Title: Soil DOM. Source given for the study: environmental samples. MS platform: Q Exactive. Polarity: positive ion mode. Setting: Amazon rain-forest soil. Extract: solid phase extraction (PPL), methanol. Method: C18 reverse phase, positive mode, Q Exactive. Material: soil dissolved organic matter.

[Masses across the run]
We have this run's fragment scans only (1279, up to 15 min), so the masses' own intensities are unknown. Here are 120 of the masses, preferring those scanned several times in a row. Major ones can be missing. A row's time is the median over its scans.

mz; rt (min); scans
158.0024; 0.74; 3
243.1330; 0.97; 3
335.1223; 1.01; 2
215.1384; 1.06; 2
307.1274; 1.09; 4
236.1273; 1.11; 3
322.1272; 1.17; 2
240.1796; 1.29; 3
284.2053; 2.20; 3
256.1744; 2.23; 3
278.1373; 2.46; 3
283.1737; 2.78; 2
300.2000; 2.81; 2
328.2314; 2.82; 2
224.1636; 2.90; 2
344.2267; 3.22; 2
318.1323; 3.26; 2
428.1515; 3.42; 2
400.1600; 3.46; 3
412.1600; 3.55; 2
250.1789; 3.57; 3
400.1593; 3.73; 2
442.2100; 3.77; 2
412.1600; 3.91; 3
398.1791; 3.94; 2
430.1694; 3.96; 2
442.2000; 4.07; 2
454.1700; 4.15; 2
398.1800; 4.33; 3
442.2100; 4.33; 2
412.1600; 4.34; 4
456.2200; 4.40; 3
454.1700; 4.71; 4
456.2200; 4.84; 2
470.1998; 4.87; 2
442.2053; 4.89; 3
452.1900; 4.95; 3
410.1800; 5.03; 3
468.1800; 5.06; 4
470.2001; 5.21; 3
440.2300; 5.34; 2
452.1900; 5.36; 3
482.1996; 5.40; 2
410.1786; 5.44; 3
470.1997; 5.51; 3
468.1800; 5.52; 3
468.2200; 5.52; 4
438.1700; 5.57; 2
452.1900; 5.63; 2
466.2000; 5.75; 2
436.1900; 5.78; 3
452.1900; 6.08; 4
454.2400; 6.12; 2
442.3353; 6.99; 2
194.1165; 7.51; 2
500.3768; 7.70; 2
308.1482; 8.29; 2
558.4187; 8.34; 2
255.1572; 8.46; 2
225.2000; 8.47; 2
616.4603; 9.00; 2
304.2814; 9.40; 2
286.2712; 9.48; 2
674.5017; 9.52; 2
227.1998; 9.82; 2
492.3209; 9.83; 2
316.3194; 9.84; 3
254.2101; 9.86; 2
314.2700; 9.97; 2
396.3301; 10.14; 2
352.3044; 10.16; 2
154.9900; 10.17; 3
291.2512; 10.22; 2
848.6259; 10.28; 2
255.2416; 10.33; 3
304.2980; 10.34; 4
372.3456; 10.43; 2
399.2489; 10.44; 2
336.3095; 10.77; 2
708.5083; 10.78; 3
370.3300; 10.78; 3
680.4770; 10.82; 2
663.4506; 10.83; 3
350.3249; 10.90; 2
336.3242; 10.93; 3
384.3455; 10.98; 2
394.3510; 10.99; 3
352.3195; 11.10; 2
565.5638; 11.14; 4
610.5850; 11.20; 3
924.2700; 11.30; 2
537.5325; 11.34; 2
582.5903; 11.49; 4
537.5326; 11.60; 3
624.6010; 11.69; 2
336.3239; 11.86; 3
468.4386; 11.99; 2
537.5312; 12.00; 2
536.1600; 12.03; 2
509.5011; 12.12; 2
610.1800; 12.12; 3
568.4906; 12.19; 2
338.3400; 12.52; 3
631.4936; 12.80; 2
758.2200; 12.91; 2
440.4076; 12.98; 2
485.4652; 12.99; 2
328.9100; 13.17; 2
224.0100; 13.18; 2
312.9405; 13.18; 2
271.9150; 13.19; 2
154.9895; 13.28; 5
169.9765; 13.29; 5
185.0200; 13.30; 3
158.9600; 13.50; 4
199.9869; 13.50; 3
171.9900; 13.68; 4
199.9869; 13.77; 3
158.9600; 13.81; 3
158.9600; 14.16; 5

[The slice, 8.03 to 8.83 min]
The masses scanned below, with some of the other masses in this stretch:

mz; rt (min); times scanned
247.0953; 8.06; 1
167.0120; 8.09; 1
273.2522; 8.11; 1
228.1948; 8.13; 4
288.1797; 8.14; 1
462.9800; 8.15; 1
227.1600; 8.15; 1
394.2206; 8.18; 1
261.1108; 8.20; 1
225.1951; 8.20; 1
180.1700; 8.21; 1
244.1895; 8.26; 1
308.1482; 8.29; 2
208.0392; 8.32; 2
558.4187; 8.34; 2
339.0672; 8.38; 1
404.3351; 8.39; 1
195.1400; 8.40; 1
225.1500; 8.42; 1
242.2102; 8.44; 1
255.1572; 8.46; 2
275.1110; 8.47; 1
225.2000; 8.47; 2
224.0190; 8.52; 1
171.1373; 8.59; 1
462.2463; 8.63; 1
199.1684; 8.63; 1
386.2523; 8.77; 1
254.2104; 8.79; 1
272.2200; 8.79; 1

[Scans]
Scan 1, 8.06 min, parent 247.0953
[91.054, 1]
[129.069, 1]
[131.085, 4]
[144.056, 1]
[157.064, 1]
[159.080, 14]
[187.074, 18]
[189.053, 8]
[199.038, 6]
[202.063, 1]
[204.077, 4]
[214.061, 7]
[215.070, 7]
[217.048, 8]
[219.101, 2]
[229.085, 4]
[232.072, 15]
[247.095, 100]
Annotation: The ion is C14H15O4+. Estimated probability 1.00.
Peak formulas, by exact mass: 247.095 precursor; 232.072 C13H12O4+•; 229.085 C14H13O3+ loss of H2O; 219.101 C13H15O3+ loss of CO; 217.048 C12H9O4+ loss of C2H6; 215.070 C13H11O3+ loss of CH4O; 214.061 C13H10O3+•; 204.077 C12H12O3+•; 199.038 C12H7O3+; 189.053 C11H9O3+ loss of C3H6O; 187.074 C12H11O2+ loss of C2H4O2; 159.080 C11H11O+ loss of C3H4O3; 157.064 C11H9O+ loss of C3H6O3; 131.085 C10H11+ loss of C4H4O4; 129.069 C10H9+ loss of C4H6O4; 91.054 C7H7+ loss of C7H8O4

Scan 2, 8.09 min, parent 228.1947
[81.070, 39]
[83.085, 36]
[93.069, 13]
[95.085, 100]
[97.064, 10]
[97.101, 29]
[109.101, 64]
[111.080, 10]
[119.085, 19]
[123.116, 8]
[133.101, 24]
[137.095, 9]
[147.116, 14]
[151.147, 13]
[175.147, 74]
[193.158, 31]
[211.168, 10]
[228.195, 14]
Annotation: The ion is C13H26NO2+. Estimated probability 1.00.
Peak formulas, by exact mass: 228.195 precursor; 211.168 C13H23O2+ loss of NH3; 193.158 C13H21O+ loss of H2O + NH3; 175.147 C13H19+ loss of 2 H2O + NH3; 151.147 C11H19+ loss of C2H7NO2; 147.116 C11H15+; 133.101 C10H13+; 123.116 C9H15+ loss of C4H11NO2; 119.085 C9H11+; 111.080 C7H11O+ loss of C6H15NO; 109.101 C8H13+ loss of C5H13NO2; 97.101 C7H13+ loss of C6H13NO2; 97.064 C6H9O+ loss of C7H17NO; 95.085 C7H11+ loss of C6H15NO2; 93.069 C7H9+; 83.085 C6H11+ loss of C7H15NO2; 81.070 C6H9+ loss of C7H17NO2

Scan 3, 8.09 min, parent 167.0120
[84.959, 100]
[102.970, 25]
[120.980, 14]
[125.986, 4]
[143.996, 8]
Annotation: Reads as inorganic or metal-containing ion. Estimated probability 0.80.

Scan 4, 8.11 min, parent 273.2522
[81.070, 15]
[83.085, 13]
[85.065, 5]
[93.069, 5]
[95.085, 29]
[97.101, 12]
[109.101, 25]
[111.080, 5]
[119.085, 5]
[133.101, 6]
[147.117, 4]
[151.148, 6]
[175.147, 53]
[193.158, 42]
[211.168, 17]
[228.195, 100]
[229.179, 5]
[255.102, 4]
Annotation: Best ion formula, uncertain: C15H33N2O2+. Another ion of the same compound would help confirm this. Estimated probability 0.64.
Peak formulas, by exact mass: 228.195 C13H26NO2+ loss of C2H7N; 147.117 C11H15+; 133.101 C10H13+; 119.085 C9H11+; 111.080 C7H11O+; 109.101 C8H13+; 97.101 C7H13+ loss of C8H20N2O2; 95.085 C7H11+; 93.069 C7H9+; 85.065 C5H9O+ loss of C10H24N2O; 83.085 C6H11+ loss of C9H22N2O2; 81.070 C6H9+

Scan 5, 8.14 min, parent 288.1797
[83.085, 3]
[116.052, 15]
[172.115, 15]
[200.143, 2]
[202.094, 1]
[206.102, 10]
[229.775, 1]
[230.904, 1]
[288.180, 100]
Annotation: C15H30NS2+; most likely C15H29NS2 as [M+H]+. No structure assigned. Estimated probability 0.72.
Structure candidates for C15H29NS2 [M+H]+, most likely first: cyclohexyl N,N-dibutylcarbamodithioate, CCCCN(CCCC)C(=S)SC1CCCCC1 (46%); something else (54%)
Peak formulas, by exact mass: 288.180 precursor; 206.102 C9H20NS2+ loss of C6H10; 172.115 C9H18NS+ loss of C6H12S; 116.052 C5H10NS+ loss of C10H20S; 83.085 C6H11+

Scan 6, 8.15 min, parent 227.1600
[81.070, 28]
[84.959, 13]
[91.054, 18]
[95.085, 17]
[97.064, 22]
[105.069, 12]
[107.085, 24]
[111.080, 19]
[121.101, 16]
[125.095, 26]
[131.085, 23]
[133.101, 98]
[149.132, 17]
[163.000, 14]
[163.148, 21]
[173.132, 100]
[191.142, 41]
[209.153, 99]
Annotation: No formula scored well. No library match.

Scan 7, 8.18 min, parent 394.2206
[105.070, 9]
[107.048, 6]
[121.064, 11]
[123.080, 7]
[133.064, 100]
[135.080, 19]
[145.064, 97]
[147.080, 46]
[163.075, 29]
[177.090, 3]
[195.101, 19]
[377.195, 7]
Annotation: C21H32NO6+; most likely C21H28O6 as [M+NH4]+. No structure assigned. Estimated probability 0.99.
Peak formulas, by exact mass: 377.195 C21H29O6+ loss of NH3; 195.101 C11H15O3+ loss of C10H17NO3; 163.075 C10H11O2+; 147.080 C10H11O+; 145.064 C10H9O+; 135.080 C9H11O+; 133.064 C9H9O+; 123.080 C8H11O+; 121.064 C8H9O+; 107.048 C7H7O+; 105.070 C8H9+

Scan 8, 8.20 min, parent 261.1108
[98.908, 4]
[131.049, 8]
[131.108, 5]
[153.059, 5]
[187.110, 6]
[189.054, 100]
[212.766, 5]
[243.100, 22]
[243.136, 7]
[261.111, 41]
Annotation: The ion is C15H17O4+. Estimated probability 1.00. Class: Coumarins and derivatives.
Peak formulas, by exact mass: 261.111 precursor; 243.100 C15H15O3+ loss of H2O; 189.054 C11H9O3+ loss of C4H8O; 187.110 C13H15O+ loss of C2H2O3; 131.049 C9H7O+ loss of C6H10O3

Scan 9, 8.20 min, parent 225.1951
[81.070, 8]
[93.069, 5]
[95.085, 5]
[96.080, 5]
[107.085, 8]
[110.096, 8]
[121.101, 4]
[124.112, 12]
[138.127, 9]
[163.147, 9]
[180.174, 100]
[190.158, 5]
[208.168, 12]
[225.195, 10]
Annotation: C13H25N2O+; most likely C13H24N2O as [M+H]+. No structure assigned. Estimated probability 0.73.
Peak formulas, by exact mass: 225.195 precursor; 208.168 C13H22NO+ loss of NH3; 190.158 C13H20N+ loss of H2O + NH3; 180.174 C12H22N+ loss of CH3NO; 163.147 C12H19+ loss of CH6N2O; 138.127 C9H16N+ loss of C4H9NO; 124.112 C8H14N+ loss of C5H11NO; 121.101 C9H13+ loss of C4H12N2O; 110.096 C7H12N+ loss of C6H13NO; 107.085 C8H11+ loss of C5H14N2O; 96.080 C6H10N+ loss of C7H15NO; 95.085 C7H11+ loss of C6H14N2O; 93.069 C7H9+ loss of C6H16N2O; 81.070 C6H9+ loss of C7H16N2O

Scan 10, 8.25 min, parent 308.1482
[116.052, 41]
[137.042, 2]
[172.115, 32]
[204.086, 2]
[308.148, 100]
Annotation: Tentative formulas, best first: C17H26NS2+ 0.11. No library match.

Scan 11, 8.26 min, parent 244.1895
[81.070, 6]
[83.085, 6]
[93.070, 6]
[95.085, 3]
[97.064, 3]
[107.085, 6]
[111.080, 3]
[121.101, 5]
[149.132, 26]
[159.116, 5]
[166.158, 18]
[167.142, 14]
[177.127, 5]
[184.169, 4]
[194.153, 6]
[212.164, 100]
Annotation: C13H26NO3+; most likely C13H25NO3 as [M+H]+. No structure assigned. Estimated probability 1.00. Class: Fatty Acyls.
Peak formulas, by exact mass: 212.164 C12H22NO2+ loss of CH4O; 194.153 C12H20NO+; 184.169 C11H22NO+ loss of C2H4O2; 177.127 C12H17O+; 167.142 C11H19O+ loss of C2H7NO2; 166.158 C11H20N+ loss of C2H6O3; 159.116 C12H15+; 149.132 C11H17+; 121.101 C9H13+; 107.085 C8H11+; 93.070 C7H9+; 83.085 C6H11+ loss of C7H15NO3; 81.070 C6H9+ loss of C7H17NO3

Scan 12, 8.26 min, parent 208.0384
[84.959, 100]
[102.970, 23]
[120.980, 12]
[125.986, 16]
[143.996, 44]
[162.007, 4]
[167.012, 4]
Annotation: Reads as calcium adduct ion (CaC7H10N3O2+). Estimated probability 0.80.

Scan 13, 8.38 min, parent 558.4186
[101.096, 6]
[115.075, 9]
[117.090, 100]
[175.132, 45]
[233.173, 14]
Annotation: Tentatively PPG (9), CC(O)COC(C)COC(C)COC(C)COC(C)COC(C)COC(C)COC(C)COC(C)CO (C27H56O10, [M+NH4]+). Estimated probability 0.67. Class: Organooxygen compounds.
Structure candidates for C27H56O10 [M+NH4]+, most likely first: PPG (9), CC(O)COC(C)COC(C)COC(C)COC(C)COC(C)COC(C)COC(C)COC(C)CO (67%); something else (33%)
Peak formulas, by exact mass: 233.173 C12H25O4+; 175.132 C9H19O3+; 117.090 C6H13O2+; 115.075 C6H11O2+; 101.096 C6H13O+

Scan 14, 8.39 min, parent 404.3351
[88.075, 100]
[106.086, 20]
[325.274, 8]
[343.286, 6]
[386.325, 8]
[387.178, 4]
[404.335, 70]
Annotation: C22H46NO5+; most likely C22H45NO5 as [M+H]+. No structure assigned. Estimated probability 0.95. Class: Fatty Acyls.
Structure candidates for C22H45NO5 [M+H]+, most likely first: CCCCCCCCC(O)C(O)CCCCCCCC(=O)N(CCO)CCO (in silico) (15%); something else (85%)
Peak formulas, by exact mass: 404.335 precursor; 386.325 C22H44NO4+ loss of H2O; 106.086 C4H12NO2+; 88.075 C4H10NO+

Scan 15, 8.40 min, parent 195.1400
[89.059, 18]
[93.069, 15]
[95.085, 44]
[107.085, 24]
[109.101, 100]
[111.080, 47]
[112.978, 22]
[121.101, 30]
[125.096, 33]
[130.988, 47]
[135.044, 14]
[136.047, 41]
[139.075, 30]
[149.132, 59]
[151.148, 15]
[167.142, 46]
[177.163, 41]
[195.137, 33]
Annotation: Best ion formula, uncertain: C12H19O2+. Estimated probability 0.89.
Peak formulas, by exact mass: 195.137 precursor; 167.142 C11H19O+ loss of CO; 151.148 C11H19+ loss of CO2; 149.132 C11H17+ loss of CH2O2; 139.075 C8H11O2+ loss of C4H8; 125.096 C8H13O+ loss of C4H6O; 121.101 C9H13+ loss of C3H6O2; 111.080 C7H11O+ loss of C5H8O; 109.101 C8H13+ loss of C4H6O2; 107.085 C8H11+ loss of C4H8O2; 95.085 C7H11+ loss of C5H8O2; 93.069 C7H9+ loss of C5H10O2

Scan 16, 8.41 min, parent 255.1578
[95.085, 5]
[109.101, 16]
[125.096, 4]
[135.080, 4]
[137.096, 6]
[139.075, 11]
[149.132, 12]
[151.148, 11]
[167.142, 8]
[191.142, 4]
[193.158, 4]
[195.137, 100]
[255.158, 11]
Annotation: The ion is C14H23O4+. Estimated probability 0.99.
Peak formulas, by exact mass: 255.158 precursor; 195.137 C12H19O2+ loss of C2H4O2; 167.142 C11H19O+ loss of C3H4O3; 151.148 C11H19+ loss of C3H4O4; 149.132 C11H17+ loss of C3H6O4; 139.075 C8H11O2+ loss of C6H12O2; 137.096 C9H13O+ loss of C5H10O3; 135.080 C9H11O+ loss of C5H12O3; 125.096 C8H13O+ loss of C6H10O3; 109.101 C8H13+ loss of C6H10O4; 95.085 C7H11+ loss of C7H12O4

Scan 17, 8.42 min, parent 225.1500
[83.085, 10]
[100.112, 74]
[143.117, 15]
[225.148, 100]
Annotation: By mass alone: 83.085 C6H11+. No formula scored well. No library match.

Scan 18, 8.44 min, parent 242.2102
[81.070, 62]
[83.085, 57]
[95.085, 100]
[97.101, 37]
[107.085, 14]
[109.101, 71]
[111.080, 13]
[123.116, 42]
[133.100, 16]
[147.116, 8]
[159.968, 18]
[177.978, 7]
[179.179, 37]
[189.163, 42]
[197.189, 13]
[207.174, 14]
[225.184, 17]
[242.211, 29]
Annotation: The ion is C14H28NO2+. Estimated probability 1.00.
Peak formulas, by exact mass: 242.211 precursor; 225.184 C14H25O2+ loss of NH3; 207.174 C14H23O+ loss of H2O + NH3; 197.189 C13H25O+ loss of CH3NO; 189.163 C14H21+ loss of 2 H2O + NH3; 179.179 C13H23+ loss of CH5NO2; 147.116 C11H15+; 133.100 C10H13+; 123.116 C9H15+ loss of C5H13NO2; 111.080 C7H11O+ loss of C7H17NO; 109.101 C8H13+ loss of C6H15NO2; 107.085 C8H11+; 97.101 C7H13+ loss of C7H15NO2; 95.085 C7H11+ loss of C7H17NO2; 83.085 C6H11+ loss of C8H17NO2; 81.070 C6H9+ loss of C8H19NO2

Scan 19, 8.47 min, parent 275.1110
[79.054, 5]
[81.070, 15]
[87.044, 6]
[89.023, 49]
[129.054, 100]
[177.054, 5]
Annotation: Best ion formula, uncertain: C12H19O7+. Another ion of the same compound would help confirm this. Estimated probability 0.78.
Peak formulas, by exact mass: 177.054 C10H9O3+; 129.054 C6H9O3+ loss of C6H10O4; 89.023 C3H5O3+ loss of C9H14O4; 87.044 C4H7O2+ loss of C8H12O5; 81.070 C6H9+ loss of C6H10O7; 79.054 C6H7+ loss of C6H12O7

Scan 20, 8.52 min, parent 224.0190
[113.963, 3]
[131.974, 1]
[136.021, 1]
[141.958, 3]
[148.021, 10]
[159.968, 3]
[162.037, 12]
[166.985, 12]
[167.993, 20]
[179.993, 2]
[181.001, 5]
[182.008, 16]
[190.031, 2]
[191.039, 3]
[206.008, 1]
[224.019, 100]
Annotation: [M+H]+ of C10H9NOS2, probably 1-(1,3-benzothiazol-2-ylsulfanyl)propan-2-one, CC(=O)CSc1nc2ccccc2s1. Estimated probability 0.76. Class: Benzothiazoles.
Structure candidates for C10H9NOS2 [M+H]+, most likely first: 1-(1,3-benzothiazol-2-ylsulfanyl)propan-2-one, CC(=O)CSc1nc2ccccc2s1 (76%); something else (24%)
Peak formulas, by exact mass: 224.019 precursor; 191.039 C10H9NOS+•; 190.031 C10H8NOS+ loss of H2S; 182.008 C8H8NS2+ loss of C2H2O; 181.001 C8H7NS2+•; 179.993 C8H6NS2+ loss of C2H4O; 167.993 C7H6NS2+ (*Sc1nc2ccccc2s1); 166.985 C7H5NS2+•; 162.037 C9H8NS+ loss of CH2OS; 148.021 C8H6NS+ loss of C2H4OS; 136.021 C7H6NS+ (*c1nc2ccccc2s1)

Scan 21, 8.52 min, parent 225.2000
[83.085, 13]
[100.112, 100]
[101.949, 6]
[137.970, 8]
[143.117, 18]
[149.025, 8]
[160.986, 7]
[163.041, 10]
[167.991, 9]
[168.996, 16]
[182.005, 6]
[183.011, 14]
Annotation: No formula scored well. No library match.

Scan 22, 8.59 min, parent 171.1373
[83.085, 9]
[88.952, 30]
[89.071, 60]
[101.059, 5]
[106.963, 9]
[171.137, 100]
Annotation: C10H19O2+; most likely C10H18O2 as [M+H]+. No structure assigned.

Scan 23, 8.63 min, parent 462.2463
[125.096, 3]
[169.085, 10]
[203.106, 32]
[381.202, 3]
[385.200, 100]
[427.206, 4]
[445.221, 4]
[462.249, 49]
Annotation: Best ion formula, uncertain: C25H36NO7+. Estimated probability 0.77.
Peak formulas, by exact mass: 462.249 precursor; 445.221 C25H33O7+ loss of NH3; 385.200 C23H29O5+ loss of C2H7NO2; 203.106 C13H15O2+; 169.085 C9H13O3+

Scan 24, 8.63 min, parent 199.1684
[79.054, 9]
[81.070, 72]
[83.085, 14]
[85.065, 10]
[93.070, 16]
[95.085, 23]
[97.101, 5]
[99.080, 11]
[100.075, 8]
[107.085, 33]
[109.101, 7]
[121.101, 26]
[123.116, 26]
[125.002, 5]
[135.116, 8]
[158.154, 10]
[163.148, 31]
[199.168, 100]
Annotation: The ion is C12H23O2+. Estimated probability 1.00.
Peak formulas, by exact mass: 199.168 precursor; 163.148 C12H19+ loss of 2 H2O; 135.116 C10H15+; 123.116 C9H15+ loss of C3H8O2; 121.101 C9H13+; 109.101 C8H13+ loss of C4H10O2; 107.085 C8H11+; 99.080 C6H11O+ loss of C6H12O; 97.101 C7H13+ loss of C5H10O2; 95.085 C7H11+ loss of C5H12O2; 93.070 C7H9+; 85.065 C5H9O+ loss of C7H14O; 83.085 C6H11+ loss of C6H12O2; 81.070 C6H9+ loss of C6H14O2; 79.054 C6H7+

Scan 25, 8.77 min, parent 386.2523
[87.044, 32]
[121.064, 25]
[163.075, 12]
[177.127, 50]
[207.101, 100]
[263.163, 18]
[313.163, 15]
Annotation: [M+NH4]+ of C20H32O6, probably Cc1cc(CCC(=O)OCCOCCOCCO)cc(C(C)(C)C)c1O. Estimated probability 0.80. Class: Benzene and substituted derivatives.
Structure candidates for C20H32O6 [M+NH4]+, most likely first: Cc1cc(CCC(=O)OCCOCCOCCO)cc(C(C)(C)C)c1O (80%); something else (20%)
Peak formulas, by exact mass: 313.163 C16H25O6+ (*c1cc(CCC(=O)OCCOCCOCCO)cc(C)c1O); 207.101 C12H15O3+; 177.127 C12H17O+ (*Cc1cc(C)c(O)c(C(C)(C)C)c1); 163.075 C10H11O2+; 121.064 C8H9O+; 87.044 C4H7O2+

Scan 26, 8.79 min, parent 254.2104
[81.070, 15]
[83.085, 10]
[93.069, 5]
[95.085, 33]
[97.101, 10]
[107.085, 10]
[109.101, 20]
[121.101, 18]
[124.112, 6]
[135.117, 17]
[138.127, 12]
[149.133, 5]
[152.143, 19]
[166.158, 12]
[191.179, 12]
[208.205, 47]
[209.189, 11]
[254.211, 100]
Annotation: The ion is C15H28NO2+. Estimated probability 0.99.
Peak formulas, by exact mass: 254.211 precursor; 209.189 C14H25O+ loss of CH3NO; 208.205 C14H26N+ loss of CH2O2; 191.179 C14H23+ loss of CH5NO2; 166.158 C11H20N+ loss of C4H8O2; 152.143 C10H18N+ loss of C5H10O2; 149.133 C11H17+ loss of C4H11NO2; 138.127 C9H16N+ loss of C6H12O2; 135.117 C10H15+ loss of C5H13NO2; 124.112 C8H14N+ loss of C7H14O2; 121.101 C9H13+ loss of C6H15NO2; 109.101 C8H13+ loss of C7H15NO2; 107.085 C8H11+ loss of C7H17NO2; 97.101 C7H13+ loss of C8H15NO2; 95.085 C7H11+ loss of C8H17NO2; 93.069 C7H9+ loss of C8H19NO2; 83.085 C6H11+ loss of C9H17NO2; 81.070 C6H9+ loss of C9H19NO2

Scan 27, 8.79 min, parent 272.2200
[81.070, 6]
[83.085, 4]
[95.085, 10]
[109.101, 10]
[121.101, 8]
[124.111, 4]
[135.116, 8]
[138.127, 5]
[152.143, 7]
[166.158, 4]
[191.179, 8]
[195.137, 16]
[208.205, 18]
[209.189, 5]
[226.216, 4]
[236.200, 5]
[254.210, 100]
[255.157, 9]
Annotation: C15H30NO3+; most likely C15H29NO3 as [M+H]+. No structure assigned. Estimated probability 0.96.
Peak formulas, by exact mass: 254.210 C15H28NO2+ loss of H2O; 236.200 C15H26NO+ loss of 2 H2O; 226.216 C14H28NO+ loss of CH2O2; 209.189 C14H25O+ loss of CH5NO2; 208.205 C14H26N+ loss of CH2O2 + H2O; 195.137 C12H19O2+; 191.179 C14H23+; 152.143 C10H18N+ loss of C5H12O3; 138.127 C9H16N+ loss of C6H14O3; 135.116 C10H15+; 121.101 C9H13+; 109.101 C8H13+ loss of C7H17NO3; 95.085 C7H11+ loss of C8H19NO3; 81.070 C6H9+ loss of C9H21NO3

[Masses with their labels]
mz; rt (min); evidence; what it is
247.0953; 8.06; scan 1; C14H15O4+
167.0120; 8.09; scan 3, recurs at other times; probably an inorganic or metal-containing ion (perhaps background, or a peak's tail)
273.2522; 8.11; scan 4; tentatively C15H33N2O2+
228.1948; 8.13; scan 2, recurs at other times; C13H26NO2+ (perhaps background, or a peak's tail)
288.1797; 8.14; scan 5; probably C15H29NS2 [M+H]+
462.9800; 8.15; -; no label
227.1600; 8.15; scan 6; no label
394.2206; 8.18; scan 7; probably C21H28O6 [M+NH4]+
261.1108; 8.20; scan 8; C15H17O4+
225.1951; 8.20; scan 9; probably C13H24N2O [M+H]+
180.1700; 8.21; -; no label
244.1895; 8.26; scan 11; probably C13H25NO3 [M+H]+
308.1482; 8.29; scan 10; no label
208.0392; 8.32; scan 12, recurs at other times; probably a calcium adduct ion (perhaps background, or a peak's tail)
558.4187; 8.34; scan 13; tentatively PPG (9), C27H56O10 [M+NH4]+, usually a lab contaminant
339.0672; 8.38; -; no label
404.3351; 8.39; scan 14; probably C22H45NO5 [M+H]+
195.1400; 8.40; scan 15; tentatively C12H19O2+
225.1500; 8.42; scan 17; no label
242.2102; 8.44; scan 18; C14H28NO2+
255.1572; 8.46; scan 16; C14H23O4+
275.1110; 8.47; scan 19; tentatively C12H19O7+
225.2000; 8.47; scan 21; no label
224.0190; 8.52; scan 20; likely 1-(1,3-benzothiazol-2-ylsulfanyl)propan-2-one, C10H9NOS2 [M+H]+, usually a lab contaminant
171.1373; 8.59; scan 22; probably C10H18O2 [M+H]+
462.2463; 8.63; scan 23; tentatively C25H36NO7+
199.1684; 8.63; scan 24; C12H23O2+
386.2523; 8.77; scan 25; likely Cc1cc(CCC(=O)OCCOCCOCCO)cc(C(C)(C)C)c1O, C20H32O6 [M+NH4]+, usually a lab contaminant
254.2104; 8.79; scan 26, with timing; probably [M+H-H2O]+ of the molecule that gives 272.2200 (C15H29NO3)
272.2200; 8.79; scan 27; probably C15H29NO3 [M+H]+

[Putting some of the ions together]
- At 8.79 min, 2 masses probably come from one molecule, C15H29NO3: 272.2200 [M+H]+ and 254.2104 [M+H-H2O]+.